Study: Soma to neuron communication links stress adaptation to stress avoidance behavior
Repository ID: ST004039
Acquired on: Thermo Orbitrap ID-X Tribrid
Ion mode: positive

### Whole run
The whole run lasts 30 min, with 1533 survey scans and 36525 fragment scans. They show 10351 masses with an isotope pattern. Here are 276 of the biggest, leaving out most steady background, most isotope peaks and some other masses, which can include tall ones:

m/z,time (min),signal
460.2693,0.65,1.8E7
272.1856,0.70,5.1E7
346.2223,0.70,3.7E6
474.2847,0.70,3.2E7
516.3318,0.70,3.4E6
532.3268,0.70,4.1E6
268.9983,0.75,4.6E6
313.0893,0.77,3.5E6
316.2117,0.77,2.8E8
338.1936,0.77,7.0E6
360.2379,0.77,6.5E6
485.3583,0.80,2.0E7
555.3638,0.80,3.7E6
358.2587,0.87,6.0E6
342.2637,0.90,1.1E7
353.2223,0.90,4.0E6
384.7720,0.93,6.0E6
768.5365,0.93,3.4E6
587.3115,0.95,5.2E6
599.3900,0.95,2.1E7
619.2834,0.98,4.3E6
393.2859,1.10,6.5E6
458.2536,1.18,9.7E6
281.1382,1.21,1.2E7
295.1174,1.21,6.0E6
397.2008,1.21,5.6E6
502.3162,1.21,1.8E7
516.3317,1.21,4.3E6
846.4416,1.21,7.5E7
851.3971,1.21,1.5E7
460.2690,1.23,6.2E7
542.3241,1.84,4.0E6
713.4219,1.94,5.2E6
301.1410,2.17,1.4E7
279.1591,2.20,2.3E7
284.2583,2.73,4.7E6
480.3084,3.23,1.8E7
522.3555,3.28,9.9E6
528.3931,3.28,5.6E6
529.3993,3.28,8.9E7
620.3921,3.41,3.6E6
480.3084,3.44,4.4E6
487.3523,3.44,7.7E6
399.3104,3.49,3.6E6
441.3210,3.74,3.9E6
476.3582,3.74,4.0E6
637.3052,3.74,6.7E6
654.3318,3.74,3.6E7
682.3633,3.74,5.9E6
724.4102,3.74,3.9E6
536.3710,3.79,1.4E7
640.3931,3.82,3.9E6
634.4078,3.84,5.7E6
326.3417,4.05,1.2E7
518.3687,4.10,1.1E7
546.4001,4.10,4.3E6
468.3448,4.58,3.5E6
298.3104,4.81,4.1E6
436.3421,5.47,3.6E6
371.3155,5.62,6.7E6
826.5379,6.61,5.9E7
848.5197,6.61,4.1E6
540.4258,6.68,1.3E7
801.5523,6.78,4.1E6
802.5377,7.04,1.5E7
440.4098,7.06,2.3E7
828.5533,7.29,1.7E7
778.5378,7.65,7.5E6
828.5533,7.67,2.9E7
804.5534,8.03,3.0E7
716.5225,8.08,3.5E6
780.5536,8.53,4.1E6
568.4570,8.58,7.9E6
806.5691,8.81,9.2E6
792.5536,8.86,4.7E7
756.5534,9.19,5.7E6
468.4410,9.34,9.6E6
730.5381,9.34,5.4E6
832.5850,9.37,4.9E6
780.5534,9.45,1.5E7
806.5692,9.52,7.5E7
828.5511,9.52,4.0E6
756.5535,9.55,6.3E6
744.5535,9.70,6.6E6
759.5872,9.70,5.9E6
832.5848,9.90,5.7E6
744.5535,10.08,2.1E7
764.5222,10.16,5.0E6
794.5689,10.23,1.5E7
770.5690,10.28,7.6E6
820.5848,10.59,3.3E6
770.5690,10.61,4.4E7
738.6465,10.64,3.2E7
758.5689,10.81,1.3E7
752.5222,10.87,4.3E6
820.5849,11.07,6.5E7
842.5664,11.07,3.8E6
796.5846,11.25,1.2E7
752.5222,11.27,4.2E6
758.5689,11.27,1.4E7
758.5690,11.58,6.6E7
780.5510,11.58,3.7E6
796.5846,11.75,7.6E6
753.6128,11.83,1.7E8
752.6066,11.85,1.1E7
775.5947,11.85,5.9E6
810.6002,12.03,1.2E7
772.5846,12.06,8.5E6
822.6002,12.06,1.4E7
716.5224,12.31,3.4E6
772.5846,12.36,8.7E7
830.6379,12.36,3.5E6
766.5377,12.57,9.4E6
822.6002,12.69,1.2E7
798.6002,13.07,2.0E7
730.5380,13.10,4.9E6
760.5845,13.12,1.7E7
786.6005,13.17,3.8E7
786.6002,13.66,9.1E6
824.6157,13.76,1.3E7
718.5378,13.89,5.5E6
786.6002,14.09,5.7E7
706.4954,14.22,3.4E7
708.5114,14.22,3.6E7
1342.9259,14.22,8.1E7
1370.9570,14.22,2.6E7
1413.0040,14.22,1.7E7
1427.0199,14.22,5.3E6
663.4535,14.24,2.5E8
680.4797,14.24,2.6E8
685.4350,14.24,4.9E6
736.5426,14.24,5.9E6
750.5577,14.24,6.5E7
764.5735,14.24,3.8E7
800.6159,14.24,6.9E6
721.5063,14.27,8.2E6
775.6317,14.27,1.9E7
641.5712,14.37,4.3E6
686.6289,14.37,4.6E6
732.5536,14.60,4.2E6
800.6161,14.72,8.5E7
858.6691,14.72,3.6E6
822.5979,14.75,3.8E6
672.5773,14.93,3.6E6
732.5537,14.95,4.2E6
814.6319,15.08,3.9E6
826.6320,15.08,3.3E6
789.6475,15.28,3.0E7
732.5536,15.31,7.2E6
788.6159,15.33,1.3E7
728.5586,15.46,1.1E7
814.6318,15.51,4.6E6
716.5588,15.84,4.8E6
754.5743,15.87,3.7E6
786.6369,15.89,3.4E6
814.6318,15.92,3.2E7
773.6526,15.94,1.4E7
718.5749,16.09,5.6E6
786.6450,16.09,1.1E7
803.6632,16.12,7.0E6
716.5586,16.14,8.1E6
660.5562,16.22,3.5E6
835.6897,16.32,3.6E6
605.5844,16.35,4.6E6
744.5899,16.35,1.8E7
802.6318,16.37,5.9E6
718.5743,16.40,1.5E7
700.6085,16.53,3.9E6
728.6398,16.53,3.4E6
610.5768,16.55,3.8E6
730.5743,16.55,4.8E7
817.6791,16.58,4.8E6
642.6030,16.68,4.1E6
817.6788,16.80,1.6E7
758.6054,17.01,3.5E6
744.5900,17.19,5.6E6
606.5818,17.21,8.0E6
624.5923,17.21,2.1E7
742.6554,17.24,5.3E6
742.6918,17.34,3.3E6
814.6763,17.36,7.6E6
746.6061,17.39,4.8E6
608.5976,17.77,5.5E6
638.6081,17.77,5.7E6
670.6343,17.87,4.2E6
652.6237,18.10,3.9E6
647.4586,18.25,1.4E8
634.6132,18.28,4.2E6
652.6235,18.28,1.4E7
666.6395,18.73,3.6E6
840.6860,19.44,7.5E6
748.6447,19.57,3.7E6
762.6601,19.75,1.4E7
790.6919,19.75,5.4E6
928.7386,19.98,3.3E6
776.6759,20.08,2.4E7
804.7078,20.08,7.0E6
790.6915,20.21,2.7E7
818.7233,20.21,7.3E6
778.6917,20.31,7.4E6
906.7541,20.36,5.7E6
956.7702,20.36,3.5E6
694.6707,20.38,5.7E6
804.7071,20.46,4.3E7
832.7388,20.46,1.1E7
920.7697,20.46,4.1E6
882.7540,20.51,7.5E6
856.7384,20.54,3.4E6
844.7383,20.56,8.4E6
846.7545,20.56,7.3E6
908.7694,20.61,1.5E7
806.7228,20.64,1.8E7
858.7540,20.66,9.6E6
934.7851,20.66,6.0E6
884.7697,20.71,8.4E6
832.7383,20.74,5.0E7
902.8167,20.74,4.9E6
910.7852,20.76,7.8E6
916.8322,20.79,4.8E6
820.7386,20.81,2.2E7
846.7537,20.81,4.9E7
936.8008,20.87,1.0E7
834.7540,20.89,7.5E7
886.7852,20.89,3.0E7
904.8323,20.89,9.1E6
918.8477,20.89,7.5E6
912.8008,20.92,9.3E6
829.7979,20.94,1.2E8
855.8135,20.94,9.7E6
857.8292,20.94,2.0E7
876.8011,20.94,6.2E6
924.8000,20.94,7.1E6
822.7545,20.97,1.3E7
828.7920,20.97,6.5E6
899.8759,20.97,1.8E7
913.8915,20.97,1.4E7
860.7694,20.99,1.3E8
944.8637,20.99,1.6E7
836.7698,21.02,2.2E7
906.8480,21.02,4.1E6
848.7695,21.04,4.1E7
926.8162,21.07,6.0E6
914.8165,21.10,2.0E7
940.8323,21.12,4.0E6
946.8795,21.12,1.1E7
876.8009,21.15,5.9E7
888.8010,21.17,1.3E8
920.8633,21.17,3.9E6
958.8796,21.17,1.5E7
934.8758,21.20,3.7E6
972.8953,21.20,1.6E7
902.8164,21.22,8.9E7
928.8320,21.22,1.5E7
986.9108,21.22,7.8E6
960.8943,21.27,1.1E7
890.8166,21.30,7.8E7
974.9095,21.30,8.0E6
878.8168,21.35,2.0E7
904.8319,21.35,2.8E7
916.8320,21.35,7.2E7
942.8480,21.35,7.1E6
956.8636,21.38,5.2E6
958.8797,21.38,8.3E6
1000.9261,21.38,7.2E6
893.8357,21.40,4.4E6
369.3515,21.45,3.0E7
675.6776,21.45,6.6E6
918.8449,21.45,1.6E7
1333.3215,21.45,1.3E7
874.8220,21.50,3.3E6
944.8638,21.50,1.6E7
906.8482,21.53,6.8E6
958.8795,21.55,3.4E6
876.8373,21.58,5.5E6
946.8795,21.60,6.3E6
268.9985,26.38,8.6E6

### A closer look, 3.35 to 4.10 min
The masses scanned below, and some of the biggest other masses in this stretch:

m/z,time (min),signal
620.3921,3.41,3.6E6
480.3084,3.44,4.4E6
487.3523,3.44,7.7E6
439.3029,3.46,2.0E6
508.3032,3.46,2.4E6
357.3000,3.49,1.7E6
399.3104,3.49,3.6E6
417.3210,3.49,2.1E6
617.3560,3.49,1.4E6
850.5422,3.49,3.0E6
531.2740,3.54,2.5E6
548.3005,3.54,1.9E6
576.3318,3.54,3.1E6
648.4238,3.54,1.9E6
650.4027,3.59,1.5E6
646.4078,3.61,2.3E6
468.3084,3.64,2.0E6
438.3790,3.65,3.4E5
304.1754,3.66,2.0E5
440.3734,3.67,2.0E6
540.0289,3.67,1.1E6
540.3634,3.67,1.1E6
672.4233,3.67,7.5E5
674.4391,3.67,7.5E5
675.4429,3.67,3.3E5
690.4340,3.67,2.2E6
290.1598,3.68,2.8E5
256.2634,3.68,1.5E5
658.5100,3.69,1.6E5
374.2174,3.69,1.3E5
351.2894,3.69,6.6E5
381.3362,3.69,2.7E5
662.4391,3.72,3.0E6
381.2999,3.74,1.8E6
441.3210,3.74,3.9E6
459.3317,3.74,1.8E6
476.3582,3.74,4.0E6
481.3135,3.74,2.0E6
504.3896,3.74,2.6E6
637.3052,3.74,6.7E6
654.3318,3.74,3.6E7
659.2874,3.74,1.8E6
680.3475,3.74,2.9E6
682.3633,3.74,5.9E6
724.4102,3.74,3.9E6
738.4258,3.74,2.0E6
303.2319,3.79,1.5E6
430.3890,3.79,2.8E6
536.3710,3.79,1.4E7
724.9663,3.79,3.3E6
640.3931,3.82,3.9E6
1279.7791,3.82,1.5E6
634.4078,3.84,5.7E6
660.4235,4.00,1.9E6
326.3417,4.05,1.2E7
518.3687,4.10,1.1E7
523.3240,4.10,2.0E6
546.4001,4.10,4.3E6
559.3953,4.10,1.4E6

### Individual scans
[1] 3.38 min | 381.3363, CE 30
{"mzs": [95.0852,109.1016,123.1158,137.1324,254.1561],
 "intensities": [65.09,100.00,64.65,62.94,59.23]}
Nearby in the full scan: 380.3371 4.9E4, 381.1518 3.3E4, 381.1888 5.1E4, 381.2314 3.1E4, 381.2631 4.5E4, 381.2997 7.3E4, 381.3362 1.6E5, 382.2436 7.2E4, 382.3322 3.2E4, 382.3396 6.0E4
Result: Tentative composition C24H45O3+. The spectrum may be mixed.
Peak formulas, by exact mass: 95.0852: C7H11+ | 109.1016: C8H13+ | 123.1158: C9H15+ | 137.1324: C10H17+

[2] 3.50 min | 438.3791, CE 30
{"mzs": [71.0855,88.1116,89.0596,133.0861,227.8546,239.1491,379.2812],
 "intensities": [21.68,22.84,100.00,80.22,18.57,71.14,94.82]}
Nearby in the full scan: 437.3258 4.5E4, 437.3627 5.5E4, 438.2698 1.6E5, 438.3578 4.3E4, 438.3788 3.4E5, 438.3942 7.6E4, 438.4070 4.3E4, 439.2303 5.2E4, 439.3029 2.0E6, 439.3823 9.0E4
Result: Composition C23H52NO6+; not identified further. Class: Organooxygen compounds.
Peak formulas, by exact mass: 71.0855: C5H11+ | 239.1491: C10H23O6+

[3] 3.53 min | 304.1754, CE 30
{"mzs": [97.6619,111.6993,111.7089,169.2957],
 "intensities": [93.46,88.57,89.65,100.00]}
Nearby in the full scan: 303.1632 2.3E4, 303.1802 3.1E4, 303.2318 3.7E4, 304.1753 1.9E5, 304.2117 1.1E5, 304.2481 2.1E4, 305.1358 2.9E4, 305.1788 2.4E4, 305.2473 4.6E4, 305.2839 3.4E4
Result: Tentative composition C14H26NO6+. A better scan would help confirm this. Much of the strong signal is not assigned to this ion.

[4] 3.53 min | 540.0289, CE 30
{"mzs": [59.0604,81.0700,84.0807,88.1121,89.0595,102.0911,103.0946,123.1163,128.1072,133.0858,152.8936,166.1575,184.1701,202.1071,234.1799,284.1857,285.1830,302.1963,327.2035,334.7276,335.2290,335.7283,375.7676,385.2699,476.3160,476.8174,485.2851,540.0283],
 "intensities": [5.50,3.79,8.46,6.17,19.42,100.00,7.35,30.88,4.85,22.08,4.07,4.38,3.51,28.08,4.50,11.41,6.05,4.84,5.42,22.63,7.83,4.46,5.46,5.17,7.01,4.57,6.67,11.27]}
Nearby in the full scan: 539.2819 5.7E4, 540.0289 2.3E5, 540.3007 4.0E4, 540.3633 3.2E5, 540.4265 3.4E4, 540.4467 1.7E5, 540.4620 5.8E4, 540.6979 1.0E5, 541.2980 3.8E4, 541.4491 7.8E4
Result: Likely multiply charged ion. Another ion of the same compound would help confirm this. The spectrum may be mixed.

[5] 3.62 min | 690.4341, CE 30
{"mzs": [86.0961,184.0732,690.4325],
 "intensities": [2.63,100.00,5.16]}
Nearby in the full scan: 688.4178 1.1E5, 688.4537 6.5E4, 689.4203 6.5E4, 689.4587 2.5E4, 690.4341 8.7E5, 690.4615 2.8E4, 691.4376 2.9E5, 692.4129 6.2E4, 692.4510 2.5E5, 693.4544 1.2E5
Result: A weak lead: PS 29:2, C35H64NO10P, [M+H]+.
Peak formulas, by exact mass: 184.0732: C5H15NO4P+ | 690.4325: C35H65NO10P+ precursor

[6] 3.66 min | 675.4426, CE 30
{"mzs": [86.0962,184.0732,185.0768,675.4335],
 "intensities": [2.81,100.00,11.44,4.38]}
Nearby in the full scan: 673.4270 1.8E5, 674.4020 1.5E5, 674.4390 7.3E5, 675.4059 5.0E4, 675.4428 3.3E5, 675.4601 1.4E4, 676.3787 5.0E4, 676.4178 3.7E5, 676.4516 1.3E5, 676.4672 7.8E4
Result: Tentative composition C35H65NO9P+. Class: Glycerophospholipids. What was isolated is the M+1 isotope of that ion.

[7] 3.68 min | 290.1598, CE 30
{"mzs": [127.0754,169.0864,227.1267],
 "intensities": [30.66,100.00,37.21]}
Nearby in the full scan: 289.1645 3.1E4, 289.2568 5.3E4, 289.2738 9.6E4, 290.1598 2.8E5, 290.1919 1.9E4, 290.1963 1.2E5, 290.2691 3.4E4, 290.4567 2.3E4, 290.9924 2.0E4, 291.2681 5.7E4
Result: Ion C13H24NO6+, likely [M+NH4]+ of C13H20O6; structure open.
Peak formulas, by exact mass: 127.0754: C7H11O2+ | 169.0864: C9H13O3+ | 227.1267: C12H19O4+

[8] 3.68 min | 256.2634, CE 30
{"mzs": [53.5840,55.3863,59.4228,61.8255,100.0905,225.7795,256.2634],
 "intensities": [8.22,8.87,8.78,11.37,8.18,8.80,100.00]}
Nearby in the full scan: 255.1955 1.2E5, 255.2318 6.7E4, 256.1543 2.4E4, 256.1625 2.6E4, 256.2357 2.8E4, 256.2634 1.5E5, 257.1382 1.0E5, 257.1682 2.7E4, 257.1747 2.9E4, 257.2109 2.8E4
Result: Composition C16H34NO+; not identified further. May be an in-source fragment.

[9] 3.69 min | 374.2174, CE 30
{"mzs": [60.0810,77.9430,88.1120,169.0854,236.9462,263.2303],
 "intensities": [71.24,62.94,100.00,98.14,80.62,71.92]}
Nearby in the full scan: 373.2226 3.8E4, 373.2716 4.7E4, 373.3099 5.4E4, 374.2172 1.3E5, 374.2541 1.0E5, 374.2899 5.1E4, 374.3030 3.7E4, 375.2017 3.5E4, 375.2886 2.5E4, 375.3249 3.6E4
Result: Tentative composition C18H32NO7+. A better scan would help confirm this. The spectrum may be mixed.
Peak formulas, by exact mass: 60.0810: C3H10N+ | 88.1120: C5H14N+ | 169.0854: C9H13O3+

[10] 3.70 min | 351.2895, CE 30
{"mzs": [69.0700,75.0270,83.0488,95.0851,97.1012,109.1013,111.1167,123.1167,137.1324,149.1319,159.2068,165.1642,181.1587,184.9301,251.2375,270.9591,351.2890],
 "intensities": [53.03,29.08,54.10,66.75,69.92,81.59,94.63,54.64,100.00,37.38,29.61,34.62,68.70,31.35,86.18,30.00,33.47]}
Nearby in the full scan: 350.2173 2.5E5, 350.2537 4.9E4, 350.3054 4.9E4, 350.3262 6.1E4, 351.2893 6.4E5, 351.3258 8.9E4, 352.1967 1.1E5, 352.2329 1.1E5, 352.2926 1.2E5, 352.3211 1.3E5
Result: Composition C22H39O3+; not identified further.
Peak formulas, by exact mass: 69.0700: C5H9+ | 83.0488: C5H7O+ | 95.0851: C7H11+ | 97.1012: C7H13+ | 109.1013: C8H13+ | 111.1167: C8H15+ | 123.1167: C9H15+ | 137.1324: C10H17+ | 149.1319: C11H17+ | 165.1642: C12H21+ | 181.1587: C12H21O+ | 251.2375: C17H31O+ | 351.2890: C22H39O3+ precursor

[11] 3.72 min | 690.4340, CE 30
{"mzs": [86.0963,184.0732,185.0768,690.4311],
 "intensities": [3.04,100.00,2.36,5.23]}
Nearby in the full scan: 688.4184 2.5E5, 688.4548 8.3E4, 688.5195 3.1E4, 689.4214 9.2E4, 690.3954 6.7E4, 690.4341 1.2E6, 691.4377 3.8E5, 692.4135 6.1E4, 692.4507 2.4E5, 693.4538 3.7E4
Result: A weak lead: PS 29:2, C35H64NO10P, [M+H]+.
Peak formulas, by exact mass: 184.0732: C5H15NO4P+ | 690.4311: C35H65NO10P+ precursor

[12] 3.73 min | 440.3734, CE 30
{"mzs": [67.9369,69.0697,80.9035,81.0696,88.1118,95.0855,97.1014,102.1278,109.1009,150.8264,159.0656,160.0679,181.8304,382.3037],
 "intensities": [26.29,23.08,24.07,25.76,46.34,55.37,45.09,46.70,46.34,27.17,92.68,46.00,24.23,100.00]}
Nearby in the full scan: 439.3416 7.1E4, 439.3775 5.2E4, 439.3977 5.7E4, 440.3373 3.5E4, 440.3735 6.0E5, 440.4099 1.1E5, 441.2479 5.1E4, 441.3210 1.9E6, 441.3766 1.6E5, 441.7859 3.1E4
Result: Tentative composition C26H50NO4+. Class: Fatty Acyls. A better scan would help confirm this.
Peak formulas, by exact mass: 69.0697: C5H9+ | 81.0696: C6H9+ | 88.1118: C5H14N+ | 95.0855: C7H11+ | 97.1014: C7H13+ | 102.1278: C6H16N+ | 109.1009: C8H13+ | 159.0656: C7H11O4+

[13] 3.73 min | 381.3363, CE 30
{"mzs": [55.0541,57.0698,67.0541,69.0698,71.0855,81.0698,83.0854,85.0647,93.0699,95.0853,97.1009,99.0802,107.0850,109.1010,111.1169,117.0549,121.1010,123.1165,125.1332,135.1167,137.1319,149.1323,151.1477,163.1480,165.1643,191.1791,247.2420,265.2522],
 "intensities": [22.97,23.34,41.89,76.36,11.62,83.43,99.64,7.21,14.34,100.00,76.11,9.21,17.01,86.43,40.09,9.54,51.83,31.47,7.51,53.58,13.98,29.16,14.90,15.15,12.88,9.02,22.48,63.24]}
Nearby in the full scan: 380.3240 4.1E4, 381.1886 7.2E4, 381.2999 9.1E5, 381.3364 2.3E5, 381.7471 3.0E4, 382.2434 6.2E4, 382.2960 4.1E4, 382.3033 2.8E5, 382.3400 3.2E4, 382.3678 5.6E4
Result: Composition C24H45O3+; not identified further.
Peak formulas, by exact mass: 55.0541: C4H7+ | 57.0698: C4H9+ | 67.0541: C5H7+ | 69.0698: C5H9+ | 71.0855: C5H11+ | 81.0698: C6H9+ | 83.0854: C6H11+ | 85.0647: C5H9O+ | 93.0699: C7H9+ | 95.0853: C7H11+ | 97.1009: C7H13+ | 99.0802: C6H11O+ | 107.0850: C8H11+ | 109.1010: C8H13+ | 111.1169: C8H15+ | 117.0549: C5H9O3+ | 121.1010: C9H13+ | 123.1165: C9H15+ | 125.1332: C9H17+ | 135.1167: C10H15+ | 137.1319: C10H17+ | 149.1323: C11H17+ | 151.1477: C11H19+ | 163.1480: C12H19+ | 165.1643: C12H21+ | 191.1791: C14H23+ | 247.2420: C18H31+ | 265.2522: C18H33O+

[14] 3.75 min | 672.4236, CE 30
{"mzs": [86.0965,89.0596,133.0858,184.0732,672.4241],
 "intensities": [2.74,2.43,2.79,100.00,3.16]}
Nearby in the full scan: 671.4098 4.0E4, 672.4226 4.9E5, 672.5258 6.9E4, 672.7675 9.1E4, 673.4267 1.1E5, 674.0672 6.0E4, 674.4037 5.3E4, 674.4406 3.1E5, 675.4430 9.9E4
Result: Ion C35H63NO9P+, likely [M+H]+ of C35H62NO9P; structure open. Class: Glycerophospholipids.
Peak formulas, by exact mass: 184.0732: C5H15NO4P+ | 672.4241: C35H63NO9P+ precursor

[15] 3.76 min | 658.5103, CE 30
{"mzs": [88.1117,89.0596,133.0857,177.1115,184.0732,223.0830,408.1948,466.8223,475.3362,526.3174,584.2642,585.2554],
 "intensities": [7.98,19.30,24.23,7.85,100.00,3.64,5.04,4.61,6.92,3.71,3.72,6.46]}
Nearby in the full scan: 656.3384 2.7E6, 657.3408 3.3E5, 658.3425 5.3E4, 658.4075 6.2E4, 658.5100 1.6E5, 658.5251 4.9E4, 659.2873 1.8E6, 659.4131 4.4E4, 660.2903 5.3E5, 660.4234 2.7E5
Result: By mass alone: 133.0857 C6H13O3+, 89.0596 C4H9O2+, 88.1117 C5H14N+. The spectrum may be mixed.

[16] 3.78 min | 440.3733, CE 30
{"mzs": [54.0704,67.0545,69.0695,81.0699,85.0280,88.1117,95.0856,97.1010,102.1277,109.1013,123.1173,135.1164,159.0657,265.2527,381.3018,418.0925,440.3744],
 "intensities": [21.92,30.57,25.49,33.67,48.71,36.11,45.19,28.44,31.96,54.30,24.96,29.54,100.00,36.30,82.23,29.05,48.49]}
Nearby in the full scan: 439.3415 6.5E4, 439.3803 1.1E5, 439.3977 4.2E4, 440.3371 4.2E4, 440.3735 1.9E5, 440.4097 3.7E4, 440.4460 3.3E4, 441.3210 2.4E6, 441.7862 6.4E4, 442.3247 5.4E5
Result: Likely the lipid CAR 19:1 (C26H50NO4, [M]+).
Peak formulas, by exact mass: 67.0545: C5H7+ | 69.0695: C5H9+ | 81.0699: C6H9+ | 85.0280: C4H5O2+ | 88.1117: C5H14N+ | 95.0856: C7H11+ | 97.1010: C7H13+ | 102.1277: C6H16N+ | 109.1013: C8H13+ | 123.1173: C9H15+ | 135.1164: C10H15+ | 159.0657: C7H11O4+ | 265.2527: C18H33O+ | 440.3744: C26H50NO4+ precursor

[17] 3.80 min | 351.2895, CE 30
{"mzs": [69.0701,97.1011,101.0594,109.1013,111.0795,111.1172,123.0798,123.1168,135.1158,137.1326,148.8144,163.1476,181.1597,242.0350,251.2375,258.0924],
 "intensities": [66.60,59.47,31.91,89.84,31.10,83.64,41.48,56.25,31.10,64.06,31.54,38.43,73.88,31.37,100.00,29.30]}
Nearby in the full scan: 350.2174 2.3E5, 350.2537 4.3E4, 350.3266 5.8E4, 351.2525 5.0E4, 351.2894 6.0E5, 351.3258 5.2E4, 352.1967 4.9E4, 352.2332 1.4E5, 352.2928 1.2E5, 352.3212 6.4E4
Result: Composition C22H39O3+; not identified further.
Peak formulas, by exact mass: 69.0701: C5H9+ | 97.1011: C7H13+ | 101.0594: C5H9O2+ | 109.1013: C8H13+ | 111.0795: C7H11O+ | 111.1172: C8H15+ | 123.0798: C8H11O+ | 123.1168: C9H15+ | 135.1158: C10H15+ | 137.1326: C10H17+ | 163.1476: C12H19+ | 251.2375: C17H31O+

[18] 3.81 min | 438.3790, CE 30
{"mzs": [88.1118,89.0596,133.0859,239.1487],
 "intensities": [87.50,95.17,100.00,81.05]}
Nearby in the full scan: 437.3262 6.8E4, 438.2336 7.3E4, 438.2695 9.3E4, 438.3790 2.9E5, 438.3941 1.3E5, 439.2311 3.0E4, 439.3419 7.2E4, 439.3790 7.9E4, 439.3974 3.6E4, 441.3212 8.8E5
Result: Tentative composition C23H52NO6+. Class: Organooxygen compounds. The spectrum may be mixed.
Peak formulas, by exact mass: 239.1487: C10H23O6+

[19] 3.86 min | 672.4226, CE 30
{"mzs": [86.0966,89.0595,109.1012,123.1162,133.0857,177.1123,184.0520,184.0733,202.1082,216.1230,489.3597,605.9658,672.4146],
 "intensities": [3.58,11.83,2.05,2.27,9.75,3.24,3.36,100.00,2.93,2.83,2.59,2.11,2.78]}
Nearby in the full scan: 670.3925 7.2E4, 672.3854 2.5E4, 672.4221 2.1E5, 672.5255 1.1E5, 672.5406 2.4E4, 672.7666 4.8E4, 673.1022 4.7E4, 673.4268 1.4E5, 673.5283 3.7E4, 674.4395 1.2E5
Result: Ion C35H63NO9P+, likely [M+H]+ of C35H62NO9P; structure open. Class: Glycerophospholipids. The spectrum may be mixed.
Peak formulas, by exact mass: 184.0733: C5H15NO4P+ | 672.4146: C35H63NO9P+ precursor

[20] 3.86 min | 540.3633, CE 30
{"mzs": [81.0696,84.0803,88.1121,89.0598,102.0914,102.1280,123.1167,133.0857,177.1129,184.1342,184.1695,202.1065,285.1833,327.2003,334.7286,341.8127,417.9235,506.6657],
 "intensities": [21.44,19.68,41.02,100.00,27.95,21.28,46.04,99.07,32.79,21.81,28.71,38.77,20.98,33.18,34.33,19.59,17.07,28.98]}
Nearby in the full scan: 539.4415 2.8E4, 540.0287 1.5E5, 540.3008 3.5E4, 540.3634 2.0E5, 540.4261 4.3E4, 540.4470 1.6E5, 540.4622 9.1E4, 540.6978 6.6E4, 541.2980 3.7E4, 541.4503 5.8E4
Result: By mass alone: 133.0857 C6H13O3+, 123.1167 C9H15+, 102.1280 C6H16N+, 102.0914 C5H12NO+, 89.0598 C4H9O2+, 88.1121 C5H14N+, 84.0803 C5H10N+, 81.0696 C6H9+. Ranked ion formulas (unconfirmed): C28H50N3O7+ 0.10. The spectrum may be mixed.

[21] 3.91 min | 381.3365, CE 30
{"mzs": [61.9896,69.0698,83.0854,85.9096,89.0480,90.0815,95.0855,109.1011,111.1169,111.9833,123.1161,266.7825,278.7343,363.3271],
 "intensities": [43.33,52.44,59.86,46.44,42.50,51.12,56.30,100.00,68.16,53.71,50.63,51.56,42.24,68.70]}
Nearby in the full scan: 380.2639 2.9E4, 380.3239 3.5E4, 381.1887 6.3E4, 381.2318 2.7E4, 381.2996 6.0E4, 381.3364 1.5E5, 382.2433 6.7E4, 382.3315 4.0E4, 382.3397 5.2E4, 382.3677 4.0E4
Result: Tentative composition C24H45O3+. The spectrum may be mixed.

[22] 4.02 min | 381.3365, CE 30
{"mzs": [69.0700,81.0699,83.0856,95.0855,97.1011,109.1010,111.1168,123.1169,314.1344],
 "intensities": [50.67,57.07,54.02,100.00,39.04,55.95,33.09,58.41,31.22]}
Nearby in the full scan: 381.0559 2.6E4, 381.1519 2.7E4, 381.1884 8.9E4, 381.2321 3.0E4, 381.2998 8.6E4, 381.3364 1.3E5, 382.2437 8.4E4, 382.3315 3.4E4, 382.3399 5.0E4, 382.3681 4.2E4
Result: Composition C24H45O3+; not identified further.
Peak formulas, by exact mass: 69.0700: C5H9+ | 81.0699: C6H9+ | 83.0856: C6H11+ | 95.0855: C7H11+ | 97.1011: C7H13+ | 109.1010: C8H13+ | 111.1168: C8H15+ | 123.1169: C9H15+

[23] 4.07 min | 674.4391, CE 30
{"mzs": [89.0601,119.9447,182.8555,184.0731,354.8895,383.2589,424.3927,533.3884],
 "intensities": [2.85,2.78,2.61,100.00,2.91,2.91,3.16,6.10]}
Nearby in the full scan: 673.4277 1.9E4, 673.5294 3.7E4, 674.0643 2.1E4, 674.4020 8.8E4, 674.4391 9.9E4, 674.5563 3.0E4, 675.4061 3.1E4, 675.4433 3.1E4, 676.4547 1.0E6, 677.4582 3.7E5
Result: Likely the lipid PS 29:1 (C35H66NO10P, [M+H-H2O]+). The spectrum may be mixed.
Peak formulas, by exact mass: 184.0731: C5H15NO4P+

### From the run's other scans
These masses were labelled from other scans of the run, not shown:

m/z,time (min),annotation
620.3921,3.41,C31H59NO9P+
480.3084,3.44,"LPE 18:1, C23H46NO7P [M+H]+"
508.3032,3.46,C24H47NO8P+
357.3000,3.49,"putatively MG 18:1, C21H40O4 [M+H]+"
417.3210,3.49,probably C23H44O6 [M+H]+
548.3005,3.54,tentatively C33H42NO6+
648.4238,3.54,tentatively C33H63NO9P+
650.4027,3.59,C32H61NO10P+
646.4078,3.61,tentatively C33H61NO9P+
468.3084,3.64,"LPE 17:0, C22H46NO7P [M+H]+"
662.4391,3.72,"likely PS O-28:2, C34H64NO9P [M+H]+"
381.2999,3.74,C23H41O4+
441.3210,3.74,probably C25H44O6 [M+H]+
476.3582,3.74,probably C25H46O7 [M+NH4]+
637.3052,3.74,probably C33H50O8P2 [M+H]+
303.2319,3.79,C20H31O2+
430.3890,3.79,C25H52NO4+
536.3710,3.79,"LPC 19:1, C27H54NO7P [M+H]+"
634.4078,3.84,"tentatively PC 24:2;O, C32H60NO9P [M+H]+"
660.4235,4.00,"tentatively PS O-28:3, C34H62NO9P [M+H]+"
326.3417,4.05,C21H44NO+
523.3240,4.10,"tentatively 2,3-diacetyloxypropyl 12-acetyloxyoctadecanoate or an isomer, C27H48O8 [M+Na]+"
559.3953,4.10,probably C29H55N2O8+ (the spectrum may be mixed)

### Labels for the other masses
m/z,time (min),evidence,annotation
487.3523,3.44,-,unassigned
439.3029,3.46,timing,probably [M+Na]+ of the molecule that gives 417.3210 (C23H44O6)
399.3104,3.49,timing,probably [M+H-H2O]+ of the molecule that gives 417.3210 (C23H44O6)
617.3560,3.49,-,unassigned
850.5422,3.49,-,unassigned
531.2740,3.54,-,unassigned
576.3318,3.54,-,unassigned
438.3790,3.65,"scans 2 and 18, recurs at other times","C23H52NO6+ (perhaps background, or a peak's tail)"
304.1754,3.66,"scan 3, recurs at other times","tentatively C14H26NO6+ (the spectrum may be mixed) (perhaps background, or a peak's tail)"
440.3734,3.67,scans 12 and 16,"likely CAR 19:1, C26H50NO4 [M]+"
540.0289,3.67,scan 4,probably a multiply charged ion
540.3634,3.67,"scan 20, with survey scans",probably an isotope peak of 540.0289
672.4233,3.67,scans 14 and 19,probably C35H62NO9P [M+H]+
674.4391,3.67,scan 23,"likely PS 29:1, C35H66NO10P [M+H-H2O]+ (the spectrum may be mixed)"
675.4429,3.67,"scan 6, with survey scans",probably an isotope peak of 674.4391
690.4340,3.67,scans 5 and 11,"tentatively PS 29:2, C35H64NO10P [M+H]+"
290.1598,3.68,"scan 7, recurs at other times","probably C13H20O6 [M+NH4]+ (perhaps background, or a peak's tail)"
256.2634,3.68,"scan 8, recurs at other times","probably C16H34NO+ (perhaps background, or a peak's tail)"
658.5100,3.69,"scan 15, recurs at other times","unassigned (perhaps background, or a peak's tail)"
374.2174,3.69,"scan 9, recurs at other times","tentatively C18H32NO7+ (the spectrum may be mixed) (perhaps background, or a peak's tail)"
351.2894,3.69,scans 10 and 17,C22H39O3+
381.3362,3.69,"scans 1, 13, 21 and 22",tentatively C24H45O3+ (the spectrum may be mixed)
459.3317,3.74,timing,probably [M+H]+ of the molecule that gives 476.3582 (C25H46O7)
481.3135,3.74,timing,probably [M+Na]+ of the molecule that gives 476.3582 (C25H46O7)
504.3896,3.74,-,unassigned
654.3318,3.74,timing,probably [M+NH4]+ of the molecule that gives 637.3052 (C33H50O8P2)
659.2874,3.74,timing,probably [M+Na]+ of the molecule that gives 637.3052 (C33H50O8P2)
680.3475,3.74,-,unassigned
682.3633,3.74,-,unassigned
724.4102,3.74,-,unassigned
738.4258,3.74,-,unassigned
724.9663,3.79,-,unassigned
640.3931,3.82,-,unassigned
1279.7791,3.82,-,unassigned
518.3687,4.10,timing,probably [M+NH4]+ of the molecule that gives 523.3240 (C27H48O8)
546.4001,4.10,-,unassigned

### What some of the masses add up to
- At 3.49 min, 3 masses probably come from one molecule, C23H44O6: 417.3210 [M+H]+, 439.3029 [M+Na]+ and 399.3104 [M+H-H2O]+.
- At 3.74 min, 3 masses probably come from one molecule, C33H50O8P2: 637.3052 [M+H]+, 659.2874 [M+Na]+ and 654.3318 [M+NH4]+.
- At 3.74 min, 3 masses probably come from one molecule, C25H46O7: 476.3582 [M+NH4]+, 459.3317 [M+H]+ and 481.3135 [M+Na]+.
- At 4.10 min, 2 masses probably come from one molecule, tentatively 2,3-diacetyloxypropyl 12-acetyloxyoctadecanoate or an isomer (C27H48O8): 523.3240 [M+Na]+ and 518.3687 [M+NH4]+.